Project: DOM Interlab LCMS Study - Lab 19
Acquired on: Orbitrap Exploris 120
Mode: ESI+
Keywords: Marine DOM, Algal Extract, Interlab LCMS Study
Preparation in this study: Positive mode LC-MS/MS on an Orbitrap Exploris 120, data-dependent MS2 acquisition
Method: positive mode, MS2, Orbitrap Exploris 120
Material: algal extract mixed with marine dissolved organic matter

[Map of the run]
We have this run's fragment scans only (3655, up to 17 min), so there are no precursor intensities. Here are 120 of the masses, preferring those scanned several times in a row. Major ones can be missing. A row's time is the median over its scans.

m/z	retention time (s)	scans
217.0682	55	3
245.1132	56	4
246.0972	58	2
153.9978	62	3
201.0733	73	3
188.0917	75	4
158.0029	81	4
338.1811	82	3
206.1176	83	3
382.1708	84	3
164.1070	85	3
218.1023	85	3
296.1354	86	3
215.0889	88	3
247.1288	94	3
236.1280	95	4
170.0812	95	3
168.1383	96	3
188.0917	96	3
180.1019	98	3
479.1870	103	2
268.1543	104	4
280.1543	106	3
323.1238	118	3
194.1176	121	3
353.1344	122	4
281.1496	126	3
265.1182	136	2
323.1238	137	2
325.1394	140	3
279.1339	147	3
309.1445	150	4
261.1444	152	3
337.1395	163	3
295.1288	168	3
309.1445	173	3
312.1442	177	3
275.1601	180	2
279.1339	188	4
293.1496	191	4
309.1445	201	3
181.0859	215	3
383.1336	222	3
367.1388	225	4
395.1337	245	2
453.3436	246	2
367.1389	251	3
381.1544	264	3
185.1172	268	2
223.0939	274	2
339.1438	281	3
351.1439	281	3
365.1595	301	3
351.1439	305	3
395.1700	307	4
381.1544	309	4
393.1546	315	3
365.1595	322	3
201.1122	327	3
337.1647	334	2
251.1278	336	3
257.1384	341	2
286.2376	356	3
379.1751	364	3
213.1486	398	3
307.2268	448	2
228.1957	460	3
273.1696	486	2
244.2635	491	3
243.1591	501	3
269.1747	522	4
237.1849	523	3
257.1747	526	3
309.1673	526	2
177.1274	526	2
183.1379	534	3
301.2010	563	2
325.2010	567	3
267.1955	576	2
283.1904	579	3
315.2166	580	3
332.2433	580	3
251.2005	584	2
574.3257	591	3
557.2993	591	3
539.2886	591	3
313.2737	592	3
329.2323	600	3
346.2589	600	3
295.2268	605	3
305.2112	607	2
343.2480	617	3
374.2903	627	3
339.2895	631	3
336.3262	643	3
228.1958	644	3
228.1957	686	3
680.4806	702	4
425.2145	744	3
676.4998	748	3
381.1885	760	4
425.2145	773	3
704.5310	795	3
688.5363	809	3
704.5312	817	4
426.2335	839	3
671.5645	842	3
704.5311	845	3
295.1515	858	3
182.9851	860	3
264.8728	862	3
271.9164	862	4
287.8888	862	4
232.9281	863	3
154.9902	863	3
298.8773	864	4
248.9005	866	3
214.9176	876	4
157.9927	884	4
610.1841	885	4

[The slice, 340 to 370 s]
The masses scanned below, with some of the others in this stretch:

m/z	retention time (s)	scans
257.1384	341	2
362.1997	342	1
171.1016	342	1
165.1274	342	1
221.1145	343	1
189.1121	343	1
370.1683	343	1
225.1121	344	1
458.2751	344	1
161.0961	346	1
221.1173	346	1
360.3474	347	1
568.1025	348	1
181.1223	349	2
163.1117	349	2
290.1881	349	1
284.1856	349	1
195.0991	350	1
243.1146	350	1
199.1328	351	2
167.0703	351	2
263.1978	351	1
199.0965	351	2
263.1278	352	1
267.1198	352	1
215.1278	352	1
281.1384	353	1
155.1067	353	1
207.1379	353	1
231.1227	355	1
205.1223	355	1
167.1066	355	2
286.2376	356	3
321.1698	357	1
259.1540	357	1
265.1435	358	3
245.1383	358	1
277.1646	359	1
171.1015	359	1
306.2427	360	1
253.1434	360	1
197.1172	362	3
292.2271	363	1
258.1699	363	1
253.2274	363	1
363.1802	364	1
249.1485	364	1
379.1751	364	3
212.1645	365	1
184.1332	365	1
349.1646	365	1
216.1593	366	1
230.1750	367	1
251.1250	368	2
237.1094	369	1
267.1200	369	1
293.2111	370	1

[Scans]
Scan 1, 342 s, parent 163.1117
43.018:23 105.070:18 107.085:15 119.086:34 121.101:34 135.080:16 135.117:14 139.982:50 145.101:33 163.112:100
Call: Composition C11H15O+; not identified further. Estimated probability 1.00.
Peaks:
  163.112 C11H15O+ precursor
  145.101 C11H13+ (H2O lost)
  135.117 C10H15+ (CO lost)
  135.080 C9H11O+ (C2H4 lost)
  119.086 C9H11+ (C2H4O lost)
  107.085 C8H11+ (C3H4O lost)
  105.070 C8H9+ (C3H6O lost)
  43.018 C2H3O+ (C9H12 lost)

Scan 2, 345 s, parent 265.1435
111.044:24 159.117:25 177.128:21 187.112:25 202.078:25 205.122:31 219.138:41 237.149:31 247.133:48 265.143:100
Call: Composition C15H21O4+; not identified further. Estimated probability 1.00.
Peaks:
  265.143 C15H21O4+ precursor
  247.133 C15H19O3+ (H2O lost)
  237.149 C14H21O3+ (CO lost)
  219.138 C14H19O2+ (CH2O2 lost)
  205.122 C13H17O2+ (C2H4O2 lost)
  187.112 C13H15O+ (C2H6O3 lost)
  177.128 C12H17O+ (C3H4O3 lost)
  159.117 C12H15+ (C3H6O4 lost)
  111.044 C6H7O2+ (C9H14O2 lost)

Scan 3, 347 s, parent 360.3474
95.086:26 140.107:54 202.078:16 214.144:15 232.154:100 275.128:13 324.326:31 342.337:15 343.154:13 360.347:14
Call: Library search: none. Formula: undetermined. Losses from the precursor: H2O to 342.337, 2 H2O to 324.326. Fragments with one fitting formula: 140.107 C8H14NO+, 95.086 C7H11+.

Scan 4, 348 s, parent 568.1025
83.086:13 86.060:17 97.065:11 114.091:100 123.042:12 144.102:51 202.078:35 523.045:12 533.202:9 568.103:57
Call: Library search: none. Formula: undetermined. Losses from the precursor: C2H7N to 523.045. Fragments with one fitting formula: 144.102 C7H14NO2+, 114.091 C6H12NO+, 97.065 C6H9O+, 86.060 C4H8NO+, 83.086 C6H11+.

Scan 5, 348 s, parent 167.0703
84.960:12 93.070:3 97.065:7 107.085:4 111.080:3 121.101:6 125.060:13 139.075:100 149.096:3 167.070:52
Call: Composition C9H11O3+; not identified further. Estimated probability 1.00.
Peaks:
  167.070 C9H11O3+ precursor
  139.075 C8H11O2+ (CO lost)
  125.060 C7H9O2+ (C2H2O lost)
  97.065 C6H9O+ (C3H2O2 lost)

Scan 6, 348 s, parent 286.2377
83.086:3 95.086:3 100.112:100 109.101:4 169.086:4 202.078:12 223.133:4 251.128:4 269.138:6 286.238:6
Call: Tentative composition C16H32NO3+. Estimated probability 0.58.
Peaks:
  286.238 C16H32NO3+ precursor
  100.112 C6H14N+ (C10H18O3 lost)

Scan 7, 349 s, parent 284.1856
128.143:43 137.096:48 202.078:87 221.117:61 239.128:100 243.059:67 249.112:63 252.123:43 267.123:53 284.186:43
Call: Tentative composition C15H26NO4+. Estimated probability 0.87.
Peaks:
  284.186 C15H26NO4+ precursor
  239.128 C13H19O4+ (C2H7N lost)
  221.117 C13H17O3+

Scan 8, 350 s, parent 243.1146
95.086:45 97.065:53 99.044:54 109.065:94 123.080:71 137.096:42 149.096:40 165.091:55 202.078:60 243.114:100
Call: Tentative composition C13H20ClO2+. This spectrum alone may not be enough to confirm it. Estimated probability 0.66.
Peaks:
  243.114 C13H20ClO2+ precursor
  165.091 C10H13O2+ (C3H7Cl lost)
  149.096 C10H13O+ (C3H7ClO lost)
  109.065 C7H9O+ (C6H11ClO lost)
  99.044 C5H7O2+ (C8H13Cl lost)
  97.065 C6H9O+ (C7H11ClO lost)
  95.086 C7H11+ (C6H9ClO2 lost)

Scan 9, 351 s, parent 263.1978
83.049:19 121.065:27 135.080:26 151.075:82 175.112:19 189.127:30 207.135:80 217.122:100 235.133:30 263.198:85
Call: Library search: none. Formula: undetermined. Losses from the precursor: C4H8 to 207.135. Fragments with one fitting formula: 83.049 C5H7O+.

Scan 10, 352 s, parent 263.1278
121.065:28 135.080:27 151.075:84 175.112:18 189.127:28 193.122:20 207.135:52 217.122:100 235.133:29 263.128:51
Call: Composition C15H19O4+; not identified further. Estimated probability 1.00.
Peaks:
  263.128 C15H19O4+ precursor
  235.133 C14H19O3+ (CO lost)
  217.122 C14H17O2+ (CH2O2 lost)
  193.122 C12H17O2+ (C3H2O2 lost)
  189.127 C13H17O+ (C2H2O3 lost)
  175.112 C12H15O+ (C3H4O3 lost)
  151.075 C9H11O2+ (C6H8O2 lost)
  135.080 C9H11O+ (C6H8O3 lost)
  121.065 C8H9O+ (C7H10O3 lost)

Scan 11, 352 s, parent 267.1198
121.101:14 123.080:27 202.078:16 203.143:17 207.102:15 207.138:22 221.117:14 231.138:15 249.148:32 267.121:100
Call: Tentative composition C12H20NaO5+. Estimated probability 0.61.
Peaks:
  267.121 C12H20NaO5+ precursor
  207.102 C12H15O3+

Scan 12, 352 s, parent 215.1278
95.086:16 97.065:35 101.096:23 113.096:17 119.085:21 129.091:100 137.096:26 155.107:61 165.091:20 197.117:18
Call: Composition C11H19O4+; not identified further. Estimated probability 0.99.
Peaks:
  197.117 C11H17O3+ (H2O lost)
  165.091 C10H13O2+
  155.107 C9H15O2+ (C2H4O2 lost)
  129.091 C7H13O2+ (C4H6O2 lost)
  119.085 C9H11+
  113.096 C7H13O+ (C4H6O3 lost)
  101.096 C6H13O+ (C5H6O3 lost)
  97.065 C6H9O+ (C5H10O3 lost)
  95.086 C7H11+ (C4H8O4 lost)

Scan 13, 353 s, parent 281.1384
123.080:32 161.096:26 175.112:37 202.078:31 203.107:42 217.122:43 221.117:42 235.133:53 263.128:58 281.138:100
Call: Likely formula C15H20O5 ([M+H]+, ion C15H21O5+). Estimated probability 0.87.
Peaks:
  281.138 C15H21O5+ precursor
  263.128 C15H19O4+ (H2O lost)
  235.133 C14H19O3+ (CH2O2 lost)
  221.117 C13H17O3+ (C2H4O2 lost)
  217.122 C14H17O2+ (CH2O2 + H2O lost)
  203.107 C13H15O2+ (C2H6O3 lost)
  175.112 C12H15O+ (C3H6O4 lost)
  161.096 C11H13O+ (C4H8O4 lost)

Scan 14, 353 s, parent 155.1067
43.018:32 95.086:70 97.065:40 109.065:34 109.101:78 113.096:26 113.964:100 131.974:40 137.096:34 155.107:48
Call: Likely formula C9H14O2 ([M+H]+, ion C9H15O2+). Estimated probability 0.82.
Peaks:
  155.107 C9H15O2+ precursor
  113.096 C7H13O+ (C2H2O lost)
  109.101 C8H13+ (CH2O2 lost)
  109.065 C7H9O+ (C2H6O lost)
  97.065 C6H9O+ (C3H6O lost)
  95.086 C7H11+ (C2H4O2 lost)
  43.018 C2H3O+ (C7H12O lost)

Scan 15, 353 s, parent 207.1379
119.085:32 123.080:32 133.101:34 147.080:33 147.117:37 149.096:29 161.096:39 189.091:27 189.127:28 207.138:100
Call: Composition C13H19O2+; not identified further. Estimated probability 1.00.
Peaks:
  207.138 C13H19O2+ precursor
  189.127 C13H17O+ (H2O lost)
  161.096 C11H13O+ (C2H6O lost)
  149.096 C10H13O+ (C3H6O lost)
  147.117 C11H15+ (C2H4O2 lost)
  147.080 C10H11O+ (C3H8O lost)
  133.101 C10H13+ (C3H6O2 lost)
  119.085 C9H11+ (C4H8O2 lost)

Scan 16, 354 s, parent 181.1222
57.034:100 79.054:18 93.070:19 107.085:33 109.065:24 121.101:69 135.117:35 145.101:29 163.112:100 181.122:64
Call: Composition C11H17O2+; not identified further. Estimated probability 1.00. Class: Benzofurans.
Peaks:
  181.122 C11H17O2+ precursor
  163.112 C11H15O+ (H2O lost)
  145.101 C11H13+ (2 H2O lost)
  135.117 C10H15+ (CH2O2 lost)
  109.065 C7H9O+ (C4H8O lost)
  107.085 C8H11+ (C3H6O2 lost)
  93.070 C7H9+ (C4H8O2 lost)
  79.054 C6H7+ (C5H10O2 lost)
  57.034 C3H5O+ (C8H12O lost)

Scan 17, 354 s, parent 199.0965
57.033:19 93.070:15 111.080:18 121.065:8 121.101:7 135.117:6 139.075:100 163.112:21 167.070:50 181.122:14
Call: Likely formula C10H14O4 ([M+H]+, ion C10H15O4+). Estimated probability 0.89.
Peaks:
  167.070 C9H11O3+ (CH4O lost)
  139.075 C8H11O2+ (C2H4O2 lost)
  121.065 C8H9O+ (C2H6O3 lost)
  111.080 C7H11O+ (C3H4O3 lost)
  93.070 C7H9+ (C3H6O4 lost)
  57.033 C3H5O+ (C7H10O3 lost)

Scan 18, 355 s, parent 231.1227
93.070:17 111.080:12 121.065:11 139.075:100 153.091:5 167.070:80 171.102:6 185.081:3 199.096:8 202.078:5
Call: Likely formula C11H18O5 ([M+H]+, ion C11H19O5+). Estimated probability 0.99.
Peaks:
  199.096 C10H15O4+ (CH4O lost)
  171.102 C9H15O3+ (C2H4O2 lost)
  167.070 C9H11O3+
  153.091 C9H13O2+ (C2H6O3 lost)
  139.075 C8H11O2+ (C3H8O3 lost)
  121.065 C8H9O+
  111.080 C7H11O+ (C4H8O4 lost)
  93.070 C7H9+ (C4H10O5 lost)
Ranked candidates for C11H18O5 [M+H]+:
  18% dimethyl 4-oxononanedioate, COC(=O)CCCCC(=O)CCC(=O)OC
  82% not listed

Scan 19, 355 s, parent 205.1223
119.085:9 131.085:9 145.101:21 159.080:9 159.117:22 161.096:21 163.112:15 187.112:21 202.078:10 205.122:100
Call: Composition C13H17O2+; not identified further. Estimated probability 1.00.
Peaks:
  205.122 C13H17O2+ precursor
  187.112 C13H15O+ (H2O lost)
  163.112 C11H15O+ (C2H2O lost)
  161.096 C11H13O+ (C2H4O lost)
  159.117 C12H15+ (CH2O2 lost)
  159.080 C11H11O+ (C2H6O lost)
  145.101 C11H13+ (C2H4O2 lost)
  131.085 C10H11+ (C3H6O2 lost)
  119.085 C9H11+ (C4H6O2 lost)

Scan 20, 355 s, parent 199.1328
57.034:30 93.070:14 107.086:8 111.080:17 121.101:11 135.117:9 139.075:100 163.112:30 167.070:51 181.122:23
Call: Likely formula C11H18O3 ([M+H]+, ion C11H19O3+). Estimated probability 0.80.
Peaks:
  181.122 C11H17O2+ (H2O lost)
  163.112 C11H15O+ (2 H2O lost)
  139.075 C8H11O2+ (C3H8O lost)
  135.117 C10H15+ (CH2O2 + H2O lost)
  111.080 C7H11O+ (C4H8O2 lost)
  107.086 C8H11+ (C3H8O3 lost)
  93.070 C7H9+ (C4H10O3 lost)
  57.034 C3H5O+ (C8H14O2 lost)

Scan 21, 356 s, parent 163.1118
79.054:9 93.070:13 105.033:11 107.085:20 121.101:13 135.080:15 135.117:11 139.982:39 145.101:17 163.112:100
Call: Composition C11H15O+; not identified further. Estimated probability 1.00.
Peaks:
  163.112 C11H15O+ precursor
  145.101 C11H13+ (H2O lost)
  135.117 C10H15+ (CO lost)
  135.080 C9H11O+ (C2H4 lost)
  107.085 C8H11+ (C3H4O lost)
  105.033 C7H5O+ (C4H10 lost)
  93.070 C7H9+ (C4H6O lost)
  79.054 C6H7+ (C5H8O lost)

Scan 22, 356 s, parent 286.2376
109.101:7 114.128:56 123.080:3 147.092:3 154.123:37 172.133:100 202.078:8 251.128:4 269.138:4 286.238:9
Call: Likely formula C16H31NO3 ([M+H]+, ion C16H32NO3+). Estimated probability 0.70.
Peaks:
  286.238 C16H32NO3+ precursor
  172.133 C9H18NO2+ (C7H14O lost)
  154.123 C9H16NO+ (C7H16O2 lost)
  114.128 C7H16N+ (C9H16O3 lost)
  109.101 C8H13+ (C8H19NO3 lost)

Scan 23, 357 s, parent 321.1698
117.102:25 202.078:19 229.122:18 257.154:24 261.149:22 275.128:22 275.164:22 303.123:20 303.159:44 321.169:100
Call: Composition C18H25O5+; not identified further. Estimated probability 0.96.
Peaks:
  321.169 C18H25O5+ precursor
  303.159 C18H23O4+ (H2O lost)
  275.164 C17H23O3+ (CH2O2 lost)
  275.128 C16H19O4+ (C2H6O lost)
  261.149 C16H21O3+ (C2H4O2 lost)
  257.154 C17H21O2+ (CH2O2 + H2O lost)
  229.122 C15H17O2+ (C3H8O3 lost)

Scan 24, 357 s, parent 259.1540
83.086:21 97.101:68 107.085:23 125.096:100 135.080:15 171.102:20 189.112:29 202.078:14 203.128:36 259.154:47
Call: Composition C13H23O5+; not identified further. Estimated probability 1.00. Class: Fatty Acyls.
Peaks:
  259.154 C13H23O5+ precursor
  203.128 C10H19O4+ (C3H4O lost)
  189.112 C9H17O4+ (C4H6O lost)
  171.102 C9H15O3+ (C4H8O2 lost)
  135.080 C9H11O+
  125.096 C8H13O+ (C5H10O4 lost)
  107.085 C8H11+ (C5H12O5 lost)
  97.101 C7H13+ (C6H10O5 lost)
  83.086 C6H11+ (C7H12O5 lost)

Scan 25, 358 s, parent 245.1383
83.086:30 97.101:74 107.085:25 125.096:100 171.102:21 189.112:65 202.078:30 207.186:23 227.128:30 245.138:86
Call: Composition C12H21O5+; not identified further. Estimated probability 1.00.
Peaks:
  245.138 C12H21O5+ precursor
  227.128 C12H19O4+ (H2O lost)
  189.112 C9H17O4+ (C3H4O lost)
  171.102 C9H15O3+ (C3H6O2 lost)
  125.096 C8H13O+ (C4H8O4 lost)
  107.085 C8H11+ (C4H10O5 lost)
  97.101 C7H13+ (C5H8O5 lost)
  83.086 C6H11+ (C6H10O5 lost)

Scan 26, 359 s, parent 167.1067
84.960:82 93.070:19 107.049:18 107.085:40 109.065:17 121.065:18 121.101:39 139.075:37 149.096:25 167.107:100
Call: Composition C10H15O2+; not identified further. Estimated probability 1.00.
Peaks:
  167.107 C10H15O2+ precursor
  149.096 C10H13O+ (H2O lost)
  139.075 C8H11O2+ (C2H4 lost)
  121.065 C8H9O+ (C2H6O lost)
  109.065 C7H9O+ (C3H6O lost)
  107.085 C8H11+ (C2H4O2 lost)
  107.049 C7H7O+ (C3H8O lost)
  93.070 C7H9+ (C3H6O2 lost)

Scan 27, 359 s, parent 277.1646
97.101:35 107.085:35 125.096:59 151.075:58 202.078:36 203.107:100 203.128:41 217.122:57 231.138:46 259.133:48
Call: Tentative composition C13H25O6+. Estimated probability 0.81.
Peaks:
  203.128 C10H19O4+ (C3H6O2 lost)
  151.075 C9H11O2+
  125.096 C8H13O+ (C5H12O5 lost)
  107.085 C8H11+
  97.101 C7H13+ (C6H12O6 lost)
Ranked candidates for C13H24O6 [M+H]+:
  15% bis(2-hydroxyethyl) nonanedioate, O=C(CCCCCCCC(=O)OCCO)OCCO
  6% 9-[2-(2-hydroxyethoxy)ethoxy]-9-oxononanoic acid, O=C(O)CCCCCCCC(=O)OCCOCCO
  79% not listed

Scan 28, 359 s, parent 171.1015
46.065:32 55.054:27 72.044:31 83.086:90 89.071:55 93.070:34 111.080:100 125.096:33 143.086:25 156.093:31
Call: Likely formula C9H14O3 ([M+H]+, ion C9H15O3+). Estimated probability 0.85.
Peaks:
  125.096 C8H13O+ (CH2O2 lost)
  111.080 C7H11O+ (C2H4O2 lost)
  93.070 C7H9+ (C2H6O3 lost)
  83.086 C6H11+ (C3H4O3 lost)
  55.054 C4H7+ (C5H8O3 lost)

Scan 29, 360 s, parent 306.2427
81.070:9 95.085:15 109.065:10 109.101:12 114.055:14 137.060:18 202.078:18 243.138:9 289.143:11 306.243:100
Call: Tentative composition C19H32NO2+. Estimated probability 0.87.
Peaks:
  306.243 C19H32NO2+ precursor
  137.060 C8H9O2+ (C11H23N lost)
  114.055 C5H8NO2+ (C14H24 lost)
  109.101 C8H13+ (C11H19NO2 lost)
  109.065 C7H9O+ (C12H23NO lost)
  95.085 C7H11+
  81.070 C6H9+
Ranked candidates for C19H28O2 [M+NH4]+:
  14% Testosterone, CC12CCC(=O)C=C1CCC1C2CCC2(C)C(O)CCC12
  86% not listed

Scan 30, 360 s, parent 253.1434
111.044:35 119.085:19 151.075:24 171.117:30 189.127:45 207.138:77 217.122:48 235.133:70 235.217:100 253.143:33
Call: Likely formula C14H20O4 ([M+H]+, ion C14H21O4+). Estimated probability 0.92.
Peaks:
  253.143 C14H21O4+ precursor
  235.133 C14H19O3+ (H2O lost)
  217.122 C14H17O2+ (2 H2O lost)
  207.138 C13H19O2+ (CH2O2 lost)
  189.127 C13H17O+ (CH2O2 + H2O lost)
  171.117 C13H15+
  151.075 C9H11O2+ (C5H10O2 lost)
  119.085 C9H11+ (C5H10O4 lost)
  111.044 C6H7O2+ (C8H14O2 lost)

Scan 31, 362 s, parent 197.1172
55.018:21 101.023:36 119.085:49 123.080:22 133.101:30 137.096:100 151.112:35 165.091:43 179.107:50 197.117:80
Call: Composition C11H17O3+; not identified further. Estimated probability 1.00.
Peaks:
  197.117 C11H17O3+ precursor
  179.107 C11H15O2+ (H2O lost)
  165.091 C10H13O2+ (CH4O lost)
  151.112 C10H15O+ (CH2O2 lost)
  133.101 C10H13+ (CH2O2 + H2O lost)
  119.085 C9H11+ (C2H6O3 lost)
  101.023 C4H5O3+ (C7H12 lost)
  55.018 C3H3O+ (C8H14O2 lost)

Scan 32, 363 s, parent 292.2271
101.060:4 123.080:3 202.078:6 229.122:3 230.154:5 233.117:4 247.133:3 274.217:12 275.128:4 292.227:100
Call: Composition C18H30NO2+; not identified further. Estimated probability 0.98.
Peaks:
  292.227 C18H30NO2+ precursor
  274.217 C18H28NO+ (H2O lost)
  230.154 C15H20NO+
  101.060 C5H9O2+ (C13H21N lost)

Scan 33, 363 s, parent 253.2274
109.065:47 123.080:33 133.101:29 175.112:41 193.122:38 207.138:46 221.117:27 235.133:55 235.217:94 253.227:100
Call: Tentative composition C15H29N2O+. This spectrum alone may not be enough to confirm it.

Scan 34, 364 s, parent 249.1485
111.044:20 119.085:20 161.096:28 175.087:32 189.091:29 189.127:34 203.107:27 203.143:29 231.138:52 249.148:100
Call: Likely formula C15H20O3 ([M+H]+, ion C15H21O3+). Estimated probability 0.72.
Peaks:
  249.148 C15H21O3+ precursor
  231.138 C15H19O2+ (H2O lost)
  203.143 C14H19O+ (CH2O2 lost)
  203.107 C13H15O2+ (C2H6O lost)
  189.127 C13H17O+ (C2H4O2 lost)
  189.091 C12H13O2+ (C3H8O lost)
  161.096 C11H13O+ (C4H8O2 lost)
  119.085 C9H11+ (C6H10O3 lost)
  111.044 C6H7O2+ (C9H14O lost)

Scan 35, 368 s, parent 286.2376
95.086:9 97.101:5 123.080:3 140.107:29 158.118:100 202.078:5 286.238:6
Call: Likely formula C16H31NO3 ([M+H]+, ion C16H32NO3+). Estimated probability 0.76.
Peaks:
  286.238 C16H32NO3+ precursor
  158.118 C8H16NO2+ (C8H16O lost)
  140.107 C8H14NO+ (C8H18O2 lost)
  97.101 C7H13+ (C9H19NO3 lost)
  95.086 C7H11+ (C9H21NO3 lost)

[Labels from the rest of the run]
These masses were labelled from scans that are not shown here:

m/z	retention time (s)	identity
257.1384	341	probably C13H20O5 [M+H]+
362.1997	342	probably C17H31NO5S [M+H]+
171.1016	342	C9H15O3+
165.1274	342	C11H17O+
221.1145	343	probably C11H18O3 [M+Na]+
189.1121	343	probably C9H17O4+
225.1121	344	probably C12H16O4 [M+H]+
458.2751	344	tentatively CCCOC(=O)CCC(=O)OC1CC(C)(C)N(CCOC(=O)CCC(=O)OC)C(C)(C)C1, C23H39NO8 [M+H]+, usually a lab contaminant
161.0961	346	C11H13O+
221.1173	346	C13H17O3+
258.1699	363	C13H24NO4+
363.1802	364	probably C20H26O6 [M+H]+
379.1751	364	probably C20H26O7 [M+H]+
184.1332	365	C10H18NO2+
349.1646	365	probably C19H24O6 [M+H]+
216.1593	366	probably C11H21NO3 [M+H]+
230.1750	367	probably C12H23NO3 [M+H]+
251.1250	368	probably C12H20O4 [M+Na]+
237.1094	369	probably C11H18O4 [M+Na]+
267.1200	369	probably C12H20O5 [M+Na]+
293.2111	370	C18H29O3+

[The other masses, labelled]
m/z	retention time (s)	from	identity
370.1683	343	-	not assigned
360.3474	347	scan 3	not assigned
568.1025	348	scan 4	not assigned
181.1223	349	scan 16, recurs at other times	C11H17O2+ (perhaps background, or a peak's tail)
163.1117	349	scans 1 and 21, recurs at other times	C11H15O+ (perhaps background, or a peak's tail)
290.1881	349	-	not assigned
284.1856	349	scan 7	tentatively C15H26NO4+
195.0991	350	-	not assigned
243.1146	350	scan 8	tentatively C13H20ClO2+
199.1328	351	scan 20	probably C11H18O3 [M+H]+
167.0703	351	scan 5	C9H11O3+
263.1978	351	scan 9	not assigned
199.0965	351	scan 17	probably C10H14O4 [M+H]+
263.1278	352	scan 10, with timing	probably [M+H-H2O]+ of the molecule that gives 281.1384 (C15H20O5)
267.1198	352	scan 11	tentatively C12H20NaO5+
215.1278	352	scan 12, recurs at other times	C11H19O4+ (perhaps background, or a peak's tail)
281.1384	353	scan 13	probably C15H20O5 [M+H]+
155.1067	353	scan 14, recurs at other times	probably C9H14O2 [M+H]+ (perhaps background, or a peak's tail)
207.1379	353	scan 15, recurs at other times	C13H19O2+ (perhaps background, or a peak's tail)
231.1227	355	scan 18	probably C11H18O5 [M+H]+
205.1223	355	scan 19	C13H17O2+
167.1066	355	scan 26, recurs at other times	C10H15O2+ (perhaps background, or a peak's tail)
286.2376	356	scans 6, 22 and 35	probably C16H31NO3 [M+H]+
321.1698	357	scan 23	C18H25O5+
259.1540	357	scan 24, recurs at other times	C13H23O5+ (perhaps background, or a peak's tail)
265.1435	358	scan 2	C15H21O4+
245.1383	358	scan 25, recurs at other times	C12H21O5+ (perhaps background, or a peak's tail)
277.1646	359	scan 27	tentatively C13H25O6+
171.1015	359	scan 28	probably C9H14O3 [M+H]+
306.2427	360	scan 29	tentatively C19H32NO2+
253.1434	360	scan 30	probably C14H20O4 [M+H]+
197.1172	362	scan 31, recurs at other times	C11H17O3+ (perhaps background, or a peak's tail)
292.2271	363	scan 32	C18H30NO2+
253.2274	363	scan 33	tentatively C15H29N2O+
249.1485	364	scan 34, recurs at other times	probably C15H20O3 [M+H]+ (perhaps background, or a peak's tail)
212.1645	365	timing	probably [M+H-H2O]+ of the molecule that gives 230.1750 (C12H23NO3)

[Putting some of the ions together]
- At 353 s, 2 masses probably come from one molecule, C15H20O5: 281.1384 [M+H]+ and 263.1278 [M+H-H2O]+.
- At 367 s, 2 masses probably come from one molecule, C12H23NO3: 230.1750 [M+H]+ and 212.1645 [M+H-H2O]+.